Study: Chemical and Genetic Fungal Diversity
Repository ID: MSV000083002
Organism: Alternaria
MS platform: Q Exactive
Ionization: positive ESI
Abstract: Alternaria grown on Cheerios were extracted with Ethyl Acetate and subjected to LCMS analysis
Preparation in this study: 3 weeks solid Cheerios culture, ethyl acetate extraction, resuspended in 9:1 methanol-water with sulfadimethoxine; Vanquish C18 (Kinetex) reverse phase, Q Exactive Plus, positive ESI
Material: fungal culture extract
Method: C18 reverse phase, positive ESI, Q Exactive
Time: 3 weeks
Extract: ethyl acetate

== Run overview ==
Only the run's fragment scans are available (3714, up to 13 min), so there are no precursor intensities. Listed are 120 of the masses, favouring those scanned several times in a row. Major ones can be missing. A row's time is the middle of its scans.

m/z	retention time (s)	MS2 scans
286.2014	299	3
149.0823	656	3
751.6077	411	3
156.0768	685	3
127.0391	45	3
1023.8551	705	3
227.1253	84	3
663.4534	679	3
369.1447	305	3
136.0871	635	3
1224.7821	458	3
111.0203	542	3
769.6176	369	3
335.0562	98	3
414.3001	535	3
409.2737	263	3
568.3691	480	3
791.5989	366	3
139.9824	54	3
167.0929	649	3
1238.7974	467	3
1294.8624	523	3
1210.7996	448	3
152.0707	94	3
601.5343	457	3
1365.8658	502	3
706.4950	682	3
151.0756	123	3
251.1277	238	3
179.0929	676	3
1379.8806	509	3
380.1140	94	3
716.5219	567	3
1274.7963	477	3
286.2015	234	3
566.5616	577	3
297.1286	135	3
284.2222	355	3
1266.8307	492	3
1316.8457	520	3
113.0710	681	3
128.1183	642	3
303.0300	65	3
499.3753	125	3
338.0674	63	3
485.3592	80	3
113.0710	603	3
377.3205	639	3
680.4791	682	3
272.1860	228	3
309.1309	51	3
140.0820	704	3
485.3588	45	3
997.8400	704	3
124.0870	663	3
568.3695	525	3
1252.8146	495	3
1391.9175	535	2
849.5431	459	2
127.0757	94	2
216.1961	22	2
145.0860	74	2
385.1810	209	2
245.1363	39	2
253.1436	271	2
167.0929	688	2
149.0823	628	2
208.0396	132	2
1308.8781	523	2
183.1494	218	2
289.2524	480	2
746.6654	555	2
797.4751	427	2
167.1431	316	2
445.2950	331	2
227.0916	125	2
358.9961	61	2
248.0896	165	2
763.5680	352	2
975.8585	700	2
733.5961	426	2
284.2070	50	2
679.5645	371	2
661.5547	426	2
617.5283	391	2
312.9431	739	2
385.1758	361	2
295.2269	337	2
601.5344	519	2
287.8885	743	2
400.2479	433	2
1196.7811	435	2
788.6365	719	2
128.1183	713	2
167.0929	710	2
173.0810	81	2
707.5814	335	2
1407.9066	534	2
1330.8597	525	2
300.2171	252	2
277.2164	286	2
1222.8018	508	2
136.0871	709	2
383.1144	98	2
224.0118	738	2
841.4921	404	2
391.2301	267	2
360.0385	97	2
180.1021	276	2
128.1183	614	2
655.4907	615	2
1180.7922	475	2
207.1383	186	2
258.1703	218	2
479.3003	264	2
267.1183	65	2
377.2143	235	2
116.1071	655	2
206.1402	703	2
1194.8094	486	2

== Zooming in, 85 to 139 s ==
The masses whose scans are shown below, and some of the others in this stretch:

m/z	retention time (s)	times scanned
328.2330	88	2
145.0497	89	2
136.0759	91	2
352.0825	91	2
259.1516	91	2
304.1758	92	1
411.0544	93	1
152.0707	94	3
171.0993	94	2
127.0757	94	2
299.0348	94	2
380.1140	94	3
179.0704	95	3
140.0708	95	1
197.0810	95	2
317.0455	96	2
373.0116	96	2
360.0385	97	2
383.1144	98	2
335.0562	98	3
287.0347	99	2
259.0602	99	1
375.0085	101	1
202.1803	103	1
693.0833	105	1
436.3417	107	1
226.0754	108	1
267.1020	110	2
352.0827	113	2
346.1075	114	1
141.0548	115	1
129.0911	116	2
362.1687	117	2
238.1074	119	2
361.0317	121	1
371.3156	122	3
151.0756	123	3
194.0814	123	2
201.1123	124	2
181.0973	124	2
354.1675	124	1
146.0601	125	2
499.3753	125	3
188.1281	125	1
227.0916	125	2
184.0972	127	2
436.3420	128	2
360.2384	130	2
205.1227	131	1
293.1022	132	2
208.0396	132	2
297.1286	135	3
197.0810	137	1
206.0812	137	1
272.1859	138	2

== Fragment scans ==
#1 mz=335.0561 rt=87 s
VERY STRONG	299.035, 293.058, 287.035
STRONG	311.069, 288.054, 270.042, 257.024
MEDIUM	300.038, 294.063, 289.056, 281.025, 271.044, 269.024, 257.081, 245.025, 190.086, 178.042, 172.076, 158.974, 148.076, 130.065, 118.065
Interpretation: Ion C13H17Cl2N2O4+, likely [M+H]+ of C13H16Cl2N2O4; structure open. (p = 0.88). Class: Benzene and substituted derivatives.
Possible structures for C13H16Cl2N2O4 [M+H]+ (probability):
- CC(=O)Nc1ccc(C(O)C(CO)NC(=O)C(Cl)Cl)cc1: 0.50
- other: 0.50
Peak assignments:
- m/z 118.065 C8H8N+
- m/z 130.065 C9H8N+
- m/z 148.076 C9H10NO+
- m/z 172.076 C11H10NO+
- m/z 178.042 C10H9ClN+
- m/z 190.086 C11H12NO2+
- m/z 245.025 C10H11Cl2N2O+
- m/z 257.024 C11H11Cl2N2O+
- m/z 269.024 C12H11Cl2N2O+
- m/z 281.025 C13H11Cl2N2O+
- m/z 287.035 C12H13Cl2N2O2+
- m/z 293.058 C12H17Cl2NO3+•
- m/z 299.035 C13H13Cl2N2O2+

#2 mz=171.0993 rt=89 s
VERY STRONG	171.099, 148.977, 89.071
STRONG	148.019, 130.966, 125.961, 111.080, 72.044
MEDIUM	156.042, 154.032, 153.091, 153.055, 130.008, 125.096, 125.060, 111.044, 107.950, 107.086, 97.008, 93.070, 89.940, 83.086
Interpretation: By mass alone: 125.060 C7H9O2+, 111.044 C6H7O2+. Formula: undetermined. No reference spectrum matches.

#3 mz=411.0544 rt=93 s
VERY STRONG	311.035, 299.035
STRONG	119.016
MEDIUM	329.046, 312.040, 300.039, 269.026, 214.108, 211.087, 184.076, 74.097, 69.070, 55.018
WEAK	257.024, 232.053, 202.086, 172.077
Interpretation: By mass alone: 74.097 C4H12N+, 69.070 C5H9+, 55.018 C3H3O+. Formula: undetermined. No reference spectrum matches.

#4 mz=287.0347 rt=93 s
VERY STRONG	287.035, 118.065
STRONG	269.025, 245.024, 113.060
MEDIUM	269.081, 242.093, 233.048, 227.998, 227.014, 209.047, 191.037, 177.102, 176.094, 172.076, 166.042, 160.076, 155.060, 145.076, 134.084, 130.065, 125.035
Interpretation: Tentative composition C12H13Cl2N2O2+. (p = 0.82).
Peak assignments:
- m/z 113.060 C6H9O2+
- m/z 118.065 C8H8N+
- m/z 125.035 C5H5N2O2+
- m/z 130.065 C9H8N+
- m/z 134.084 C8H10N2+•
- m/z 145.076 C9H9N2+
- m/z 155.060 C10H7N2+
- m/z 160.076 C10H10NO+
- m/z 166.042 C9H9ClN+
- m/z 172.076 C11H10NO+
- m/z 176.094 C10H12N2O+•
- m/z 177.102 C10H13N2O+
- m/z 191.037 C10H8ClN2+
- m/z 209.047 C10H10ClN2O+
- m/z 227.014 C10H9Cl2N2+
- m/z 227.998 C10H8Cl2NO+
- m/z 233.048 C12H10ClN2O+
- m/z 245.024 C10H11Cl2N2O+
- m/z 269.025 C12H11Cl2N2O+
- m/z 287.035 precursor

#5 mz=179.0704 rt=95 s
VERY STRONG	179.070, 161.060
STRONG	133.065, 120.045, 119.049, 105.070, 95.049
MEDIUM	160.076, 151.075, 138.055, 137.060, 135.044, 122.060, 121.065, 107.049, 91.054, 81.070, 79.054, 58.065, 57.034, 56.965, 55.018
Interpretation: Ion C10H11O3+, likely [M+H]+ of C10H10O3; structure open. (p = 0.88).
Peak assignments:
- m/z 55.018 C3H3O+
- m/z 57.034 C3H5O+
- m/z 79.054 C6H7+
- m/z 81.070 C6H9+
- m/z 91.054 C7H7+
- m/z 95.049 C6H7O+
- m/z 105.070 C8H9+
- m/z 107.049 C7H7O+
- m/z 119.049 C8H7O+
- m/z 121.065 C8H9O+
- m/z 133.065 C9H9O+
- m/z 135.044 C8H7O2+
- m/z 137.060 C8H9O2+
- m/z 151.075 C9H11O2+
- m/z 161.060 C10H9O2+
- m/z 179.070 precursor

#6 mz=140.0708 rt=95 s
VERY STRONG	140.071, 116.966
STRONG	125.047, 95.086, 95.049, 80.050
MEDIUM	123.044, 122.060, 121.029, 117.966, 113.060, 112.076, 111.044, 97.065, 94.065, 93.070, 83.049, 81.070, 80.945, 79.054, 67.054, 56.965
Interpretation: Ion C7H10NO2+, likely [M+H]+ of C7H9NO2; structure open. (p = 0.83).
Peak assignments:
- m/z 67.054 C5H7+
- m/z 79.054 C6H7+
- m/z 80.050 C5H6N+
- m/z 81.070 C6H9+
- m/z 83.049 C5H7O+
- m/z 94.065 C6H8N+
- m/z 95.049 C6H7O+
- m/z 97.065 C6H9O+
- m/z 111.044 C6H7O2+
- m/z 112.076 C6H10NO+
- m/z 113.060 C6H9O2+
- m/z 122.060 C7H8NO+
- m/z 123.044 C7H7O2+
- m/z 125.047 C6H7NO2+•
- m/z 140.071 precursor

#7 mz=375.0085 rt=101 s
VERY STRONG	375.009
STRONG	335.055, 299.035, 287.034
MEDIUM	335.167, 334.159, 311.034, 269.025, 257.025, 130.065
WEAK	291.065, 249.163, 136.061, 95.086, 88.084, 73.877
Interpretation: By mass alone: 136.061 C5H6N5+, 130.065 C9H8N+, 95.086 C7H11+. Often a marker: 130.065 (indole methylene); isomers are possible. Formula: undetermined. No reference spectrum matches.

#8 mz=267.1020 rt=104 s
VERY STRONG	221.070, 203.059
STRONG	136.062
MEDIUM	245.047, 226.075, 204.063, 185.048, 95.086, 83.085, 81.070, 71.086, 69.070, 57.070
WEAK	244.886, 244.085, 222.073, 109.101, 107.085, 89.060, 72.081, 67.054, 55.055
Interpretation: Tentative composition C17H15O3+. The call may need more than this one scan. Much of the strong signal is not assigned to this ion.

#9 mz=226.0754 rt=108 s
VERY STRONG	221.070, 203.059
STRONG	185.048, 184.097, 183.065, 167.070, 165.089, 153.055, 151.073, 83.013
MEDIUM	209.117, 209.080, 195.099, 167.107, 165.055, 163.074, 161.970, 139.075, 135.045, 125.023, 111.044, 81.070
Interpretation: By mass alone: 81.070 C6H9+. Formula: undetermined. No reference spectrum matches.

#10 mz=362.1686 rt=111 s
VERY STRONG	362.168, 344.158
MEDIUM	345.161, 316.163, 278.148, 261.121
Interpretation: Ion C16H25N3NaO5+, likely [M+Na]+ of C16H25N3O5; structure open. (p = 0.88).
Peak assignments:
- m/z 261.121 C12H18N2NaO3+
- m/z 278.148 C12H21N3NaO3+
- m/z 316.163 C15H23N3NaO3+
- m/z 344.158 C16H23N3NaO4+
- m/z 362.168 precursor

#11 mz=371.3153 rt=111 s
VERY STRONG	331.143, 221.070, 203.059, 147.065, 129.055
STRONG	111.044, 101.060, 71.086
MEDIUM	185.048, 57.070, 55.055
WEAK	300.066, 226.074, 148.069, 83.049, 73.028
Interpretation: Ion formula C22H43O4+; adduct and structure open. Much of the strong signal is not assigned to this ion.

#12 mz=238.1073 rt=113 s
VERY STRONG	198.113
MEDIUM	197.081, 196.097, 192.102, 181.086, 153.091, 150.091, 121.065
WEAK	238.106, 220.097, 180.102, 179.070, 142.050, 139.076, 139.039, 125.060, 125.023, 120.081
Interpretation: Ion C12H16NO4+, likely [M+H]+ of C12H15NO4; structure open. (p = 0.98).
Peak assignments:
- m/z 121.065 C8H9O+
- m/z 150.091 C9H12NO+
- m/z 153.091 C9H13O2+
- m/z 181.086 C10H13O3+
- m/z 192.102 C11H14NO2+
- m/z 196.097 C10H14NO3+
- m/z 197.081 C10H13O4+
- m/z 238.106 precursor

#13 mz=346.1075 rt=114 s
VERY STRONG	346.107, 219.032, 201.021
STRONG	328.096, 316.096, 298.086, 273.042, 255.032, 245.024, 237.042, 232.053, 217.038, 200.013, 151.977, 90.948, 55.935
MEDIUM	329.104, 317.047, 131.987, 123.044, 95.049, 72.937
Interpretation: Precursor loses CH2O to 316.096. By mass alone: 123.044 C7H7O2+, 95.049 C6H7O+. Formula: undetermined. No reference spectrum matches.

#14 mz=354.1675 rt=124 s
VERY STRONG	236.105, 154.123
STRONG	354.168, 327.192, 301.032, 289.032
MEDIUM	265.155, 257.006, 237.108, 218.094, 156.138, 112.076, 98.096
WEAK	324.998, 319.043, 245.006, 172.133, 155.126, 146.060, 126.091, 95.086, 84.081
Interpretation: By mass alone: 154.123 C9H16NO+, 112.076 C6H10NO+. Tentative formulas, best first: C14H29NO7P+ 0.16. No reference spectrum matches.

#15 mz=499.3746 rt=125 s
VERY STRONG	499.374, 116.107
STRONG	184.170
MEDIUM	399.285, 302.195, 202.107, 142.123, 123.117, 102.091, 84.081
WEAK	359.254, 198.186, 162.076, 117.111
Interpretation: Ion C27H51N2O6+, likely [M+H]+ of C27H50N2O6; structure open. (p = 0.94).
Peak assignments:
- m/z 84.081 C5H10N+
- m/z 102.091 C5H12NO+
- m/z 116.107 C6H14NO+
- m/z 142.123 C8H16NO+
- m/z 184.170 C11H22NO+
- m/z 202.107 C9H16NO4+
- m/z 302.195 C15H28NO5+
- m/z 399.285 C21H39N2O5+
- m/z 499.374 precursor

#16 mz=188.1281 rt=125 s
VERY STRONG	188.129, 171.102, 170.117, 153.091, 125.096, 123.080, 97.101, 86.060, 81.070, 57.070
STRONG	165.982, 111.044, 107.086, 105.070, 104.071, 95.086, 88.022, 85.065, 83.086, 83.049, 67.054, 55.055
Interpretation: Ion formula C9H18NO3+; adduct and structure open. (p = 1.00).
Peak assignments:
- m/z 55.055 C4H7+
- m/z 57.070 C4H9+
- m/z 67.054 C5H7+
- m/z 81.070 C6H9+
- m/z 83.049 C5H7O+
- m/z 83.086 C6H11+
- m/z 85.065 C5H9O+
- m/z 95.086 C7H11+
- m/z 97.101 C7H13+
- m/z 105.070 C8H9+
- m/z 107.086 C8H11+
- m/z 111.044 C6H7O2+
- m/z 123.080 C8H11O+
- m/z 125.096 C8H13O+
- m/z 153.091 C9H13O2+
- m/z 170.117 C9H16NO2+
- m/z 171.102 C9H15O3+
- m/z 188.129 precursor

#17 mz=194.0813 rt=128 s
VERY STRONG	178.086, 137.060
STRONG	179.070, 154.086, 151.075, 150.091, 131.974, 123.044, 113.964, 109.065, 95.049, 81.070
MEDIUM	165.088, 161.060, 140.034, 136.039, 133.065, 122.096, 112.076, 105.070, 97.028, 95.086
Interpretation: Ion formula C10H12NO3+; adduct and structure open. (p = 0.96).
Peak assignments:
- m/z 81.070 C6H9+
- m/z 95.049 C6H7O+
- m/z 95.086 C7H11+
- m/z 97.028 C5H5O2+
- m/z 105.070 C8H9+
- m/z 109.065 C7H9O+
- m/z 112.076 C6H10NO+
- m/z 122.096 C8H12N+
- m/z 123.044 C7H7O2+
- m/z 133.065 C9H9O+
- m/z 136.039 C7H6NO2+
- m/z 137.060 C8H9O2+
- m/z 140.034 C6H6NO3+
- m/z 150.091 C9H12NO+
- m/z 151.075 C9H11O2+

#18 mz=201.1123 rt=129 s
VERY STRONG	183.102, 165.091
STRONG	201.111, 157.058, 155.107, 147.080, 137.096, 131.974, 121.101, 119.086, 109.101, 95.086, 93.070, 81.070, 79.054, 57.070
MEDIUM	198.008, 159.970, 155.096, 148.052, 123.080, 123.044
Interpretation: Ion formula C10H17O4+; adduct and structure open. (p = 0.95).
Peak assignments:
- m/z 57.070 C4H9+
- m/z 79.054 C6H7+
- m/z 81.070 C6H9+
- m/z 93.070 C7H9+
- m/z 95.086 C7H11+
- m/z 109.101 C8H13+
- m/z 119.086 C9H11+
- m/z 123.044 C7H7O2+
- m/z 123.080 C8H11O+
- m/z 137.096 C9H13O+
- m/z 147.080 C10H11O+
- m/z 155.107 C9H15O2+
- m/z 165.091 C10H13O2+
- m/z 183.102 C10H15O3+
- m/z 201.111 precursor

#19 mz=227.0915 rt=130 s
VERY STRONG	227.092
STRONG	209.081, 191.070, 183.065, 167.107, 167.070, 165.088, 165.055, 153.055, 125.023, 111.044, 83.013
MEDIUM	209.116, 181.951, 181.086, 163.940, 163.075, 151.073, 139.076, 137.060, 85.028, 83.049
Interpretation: Ion C11H15O5+, likely [M+H]+ of C11H14O5; structure open. (p = 0.95).
Peak assignments:
- m/z 83.013 C4H3O2+
- m/z 83.049 C5H7O+
- m/z 85.028 C4H5O2+
- m/z 111.044 C6H7O2+
- m/z 125.023 C6H5O3+
- m/z 137.060 C8H9O2+
- m/z 139.076 C8H11O2+
- m/z 153.055 C8H9O3+
- m/z 163.075 C10H11O2+
- m/z 165.055 C9H9O3+
- m/z 167.070 C9H11O3+
- m/z 181.086 C10H13O3+
- m/z 183.065 C9H11O4+
- m/z 191.070 C11H11O3+
- m/z 209.081 C11H13O4+
- m/z 227.092 precursor

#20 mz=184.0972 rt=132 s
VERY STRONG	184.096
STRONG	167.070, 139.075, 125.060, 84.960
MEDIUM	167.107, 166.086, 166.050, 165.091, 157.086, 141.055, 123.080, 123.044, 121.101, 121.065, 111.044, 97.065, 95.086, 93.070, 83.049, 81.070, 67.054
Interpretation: Ion C9H14NO3+, likely [M+H]+ of C9H13NO3; structure open. (p = 0.91).
Possible structures for C9H13NO3 [M+H]+ (probability):
- 3-Aipta, CC(=O)C1=C(O)C(C(C)C)NC1=O: 0.20
- other: 0.80
Peak assignments:
- m/z 67.054 C5H7+
- m/z 81.070 C6H9+
- m/z 83.049 C5H7O+
- m/z 93.070 C7H9+
- m/z 95.086 C7H11+
- m/z 97.065 C6H9O+
- m/z 111.044 C6H7O2+
- m/z 121.065 C8H9O+
- m/z 123.044 C7H7O2+
- m/z 123.080 C8H11O+
- m/z 125.060 C7H9O2+
- m/z 139.075 C8H11O2+
- m/z 141.055 C7H9O3+
- m/z 157.086 C8H13O3+
- m/z 166.086 C9H12NO2+
- m/z 167.070 C9H11O3+
- m/z 184.096 precursor

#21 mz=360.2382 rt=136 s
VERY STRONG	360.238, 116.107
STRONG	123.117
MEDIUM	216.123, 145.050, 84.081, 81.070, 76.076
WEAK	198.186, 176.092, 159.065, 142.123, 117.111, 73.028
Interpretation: Ion formula C18H34NO6+; adduct and structure open. (p = 0.97).
Peak assignments:
- m/z 76.076 C3H10NO+
- m/z 81.070 C6H9+
- m/z 84.081 C5H10N+
- m/z 116.107 C6H14NO+
- m/z 145.050 C6H9O4+
- m/z 216.123 C10H18NO4+
- m/z 360.238 precursor

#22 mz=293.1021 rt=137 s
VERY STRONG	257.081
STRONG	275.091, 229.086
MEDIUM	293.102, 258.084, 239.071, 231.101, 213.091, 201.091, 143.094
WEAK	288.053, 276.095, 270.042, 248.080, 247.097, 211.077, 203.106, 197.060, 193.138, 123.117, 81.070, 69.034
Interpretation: Level 3: C15H16O6 | [M+H]+ | Altenuene or isomer | COc1cc(O)c2c(c1)C1=CC(O)C(O)CC1(C)OC2=O.
Peak assignments:
- m/z 69.034 C4H5O+
- m/z 197.060 C13H9O2+
- m/z 201.091 C13H13O2+
- m/z 203.106 C13H15O2+
- m/z 213.091 C14H13O2+
- m/z 229.086 C14H13O3+
- m/z 231.101 C14H15O3+
- m/z 239.071 C15H11O3+
- m/z 257.081 C15H13O4+
- m/z 275.091 C15H15O5+
- m/z 293.102 precursor

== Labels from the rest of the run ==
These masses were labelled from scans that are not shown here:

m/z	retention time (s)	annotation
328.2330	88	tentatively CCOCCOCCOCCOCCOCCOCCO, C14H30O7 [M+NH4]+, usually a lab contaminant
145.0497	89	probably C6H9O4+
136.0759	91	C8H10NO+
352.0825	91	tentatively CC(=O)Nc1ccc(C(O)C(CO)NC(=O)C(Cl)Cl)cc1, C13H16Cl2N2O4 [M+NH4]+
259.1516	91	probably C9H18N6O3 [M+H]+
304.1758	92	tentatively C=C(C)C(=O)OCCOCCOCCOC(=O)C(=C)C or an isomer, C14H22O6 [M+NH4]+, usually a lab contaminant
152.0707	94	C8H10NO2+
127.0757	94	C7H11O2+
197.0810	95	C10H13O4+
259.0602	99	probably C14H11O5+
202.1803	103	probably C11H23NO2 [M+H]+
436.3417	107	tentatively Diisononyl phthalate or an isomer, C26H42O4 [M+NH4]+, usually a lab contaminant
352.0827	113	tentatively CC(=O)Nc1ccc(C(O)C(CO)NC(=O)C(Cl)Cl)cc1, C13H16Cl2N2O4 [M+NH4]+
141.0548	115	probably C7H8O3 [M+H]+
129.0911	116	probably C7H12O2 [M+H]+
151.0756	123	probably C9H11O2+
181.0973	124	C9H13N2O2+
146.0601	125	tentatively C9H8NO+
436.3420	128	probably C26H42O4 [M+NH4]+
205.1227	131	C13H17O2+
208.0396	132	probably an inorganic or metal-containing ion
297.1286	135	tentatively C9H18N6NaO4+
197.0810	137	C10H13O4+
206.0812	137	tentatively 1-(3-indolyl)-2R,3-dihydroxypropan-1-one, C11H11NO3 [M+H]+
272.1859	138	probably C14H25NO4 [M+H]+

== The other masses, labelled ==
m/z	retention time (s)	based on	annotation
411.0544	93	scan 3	unknown
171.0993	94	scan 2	unknown
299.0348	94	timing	probably [M+H-2H2O]+ of the molecule that gives 352.0825 (tentatively CC(=O)Nc1ccc(C(O)C(CO)NC(=O)C(Cl)Cl)cc1)
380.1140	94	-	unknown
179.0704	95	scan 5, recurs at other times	probably C10H10O3 [M+H]+ (perhaps background, or a peak's tail)
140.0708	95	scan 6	probably C7H9NO2 [M+H]+
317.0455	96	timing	probably [M+H-H2O]+ of the molecule that gives 352.0825 (tentatively CC(=O)Nc1ccc(C(O)C(CO)NC(=O)C(Cl)Cl)cc1)
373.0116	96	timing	probably [M+K]+ of the molecule that gives 352.0825 (tentatively CC(=O)Nc1ccc(C(O)C(CO)NC(=O)C(Cl)Cl)cc1)
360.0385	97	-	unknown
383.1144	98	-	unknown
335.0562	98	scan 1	probably C13H16Cl2N2O4 [M+H]+
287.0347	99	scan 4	tentatively C12H13Cl2N2O2+
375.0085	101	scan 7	unknown
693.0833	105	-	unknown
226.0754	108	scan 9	unknown
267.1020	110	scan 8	tentatively C17H15O3+ (the spectrum may be mixed)
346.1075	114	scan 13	unknown
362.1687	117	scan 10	probably C16H25N3O5 [M+Na]+
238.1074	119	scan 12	probably C12H15NO4 [M+H]+
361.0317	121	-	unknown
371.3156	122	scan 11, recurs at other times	probably C22H43O4+ (the spectrum may be mixed) (perhaps background, or a peak's tail)
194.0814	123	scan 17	C10H12NO3+
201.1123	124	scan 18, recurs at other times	C10H17O4+ (perhaps background, or a peak's tail)
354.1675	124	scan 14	unknown
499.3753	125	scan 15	probably C27H50N2O6 [M+H]+
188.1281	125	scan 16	C9H18NO3+
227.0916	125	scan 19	probably C11H14O5 [M+H]+
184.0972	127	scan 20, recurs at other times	probably C9H13NO3 [M+H]+ (perhaps background, or a peak's tail)
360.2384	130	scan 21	C18H34NO6+
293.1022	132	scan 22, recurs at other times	tentatively Altenuene or an isomer, C15H16O6 [M+H]+ (perhaps background, or a peak's tail)

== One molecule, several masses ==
- At 91 s, 4 masses probably come from one molecule, tentatively CC(=O)Nc1ccc(C(O)C(CO)NC(=O)C(Cl)Cl)cc1 (C13H16Cl2N2O4): 352.0825 [M+NH4]+, 373.0116 [M+K]+, 317.0455 [M+H-H2O]+ and 299.0348 [M+H-2H2O]+.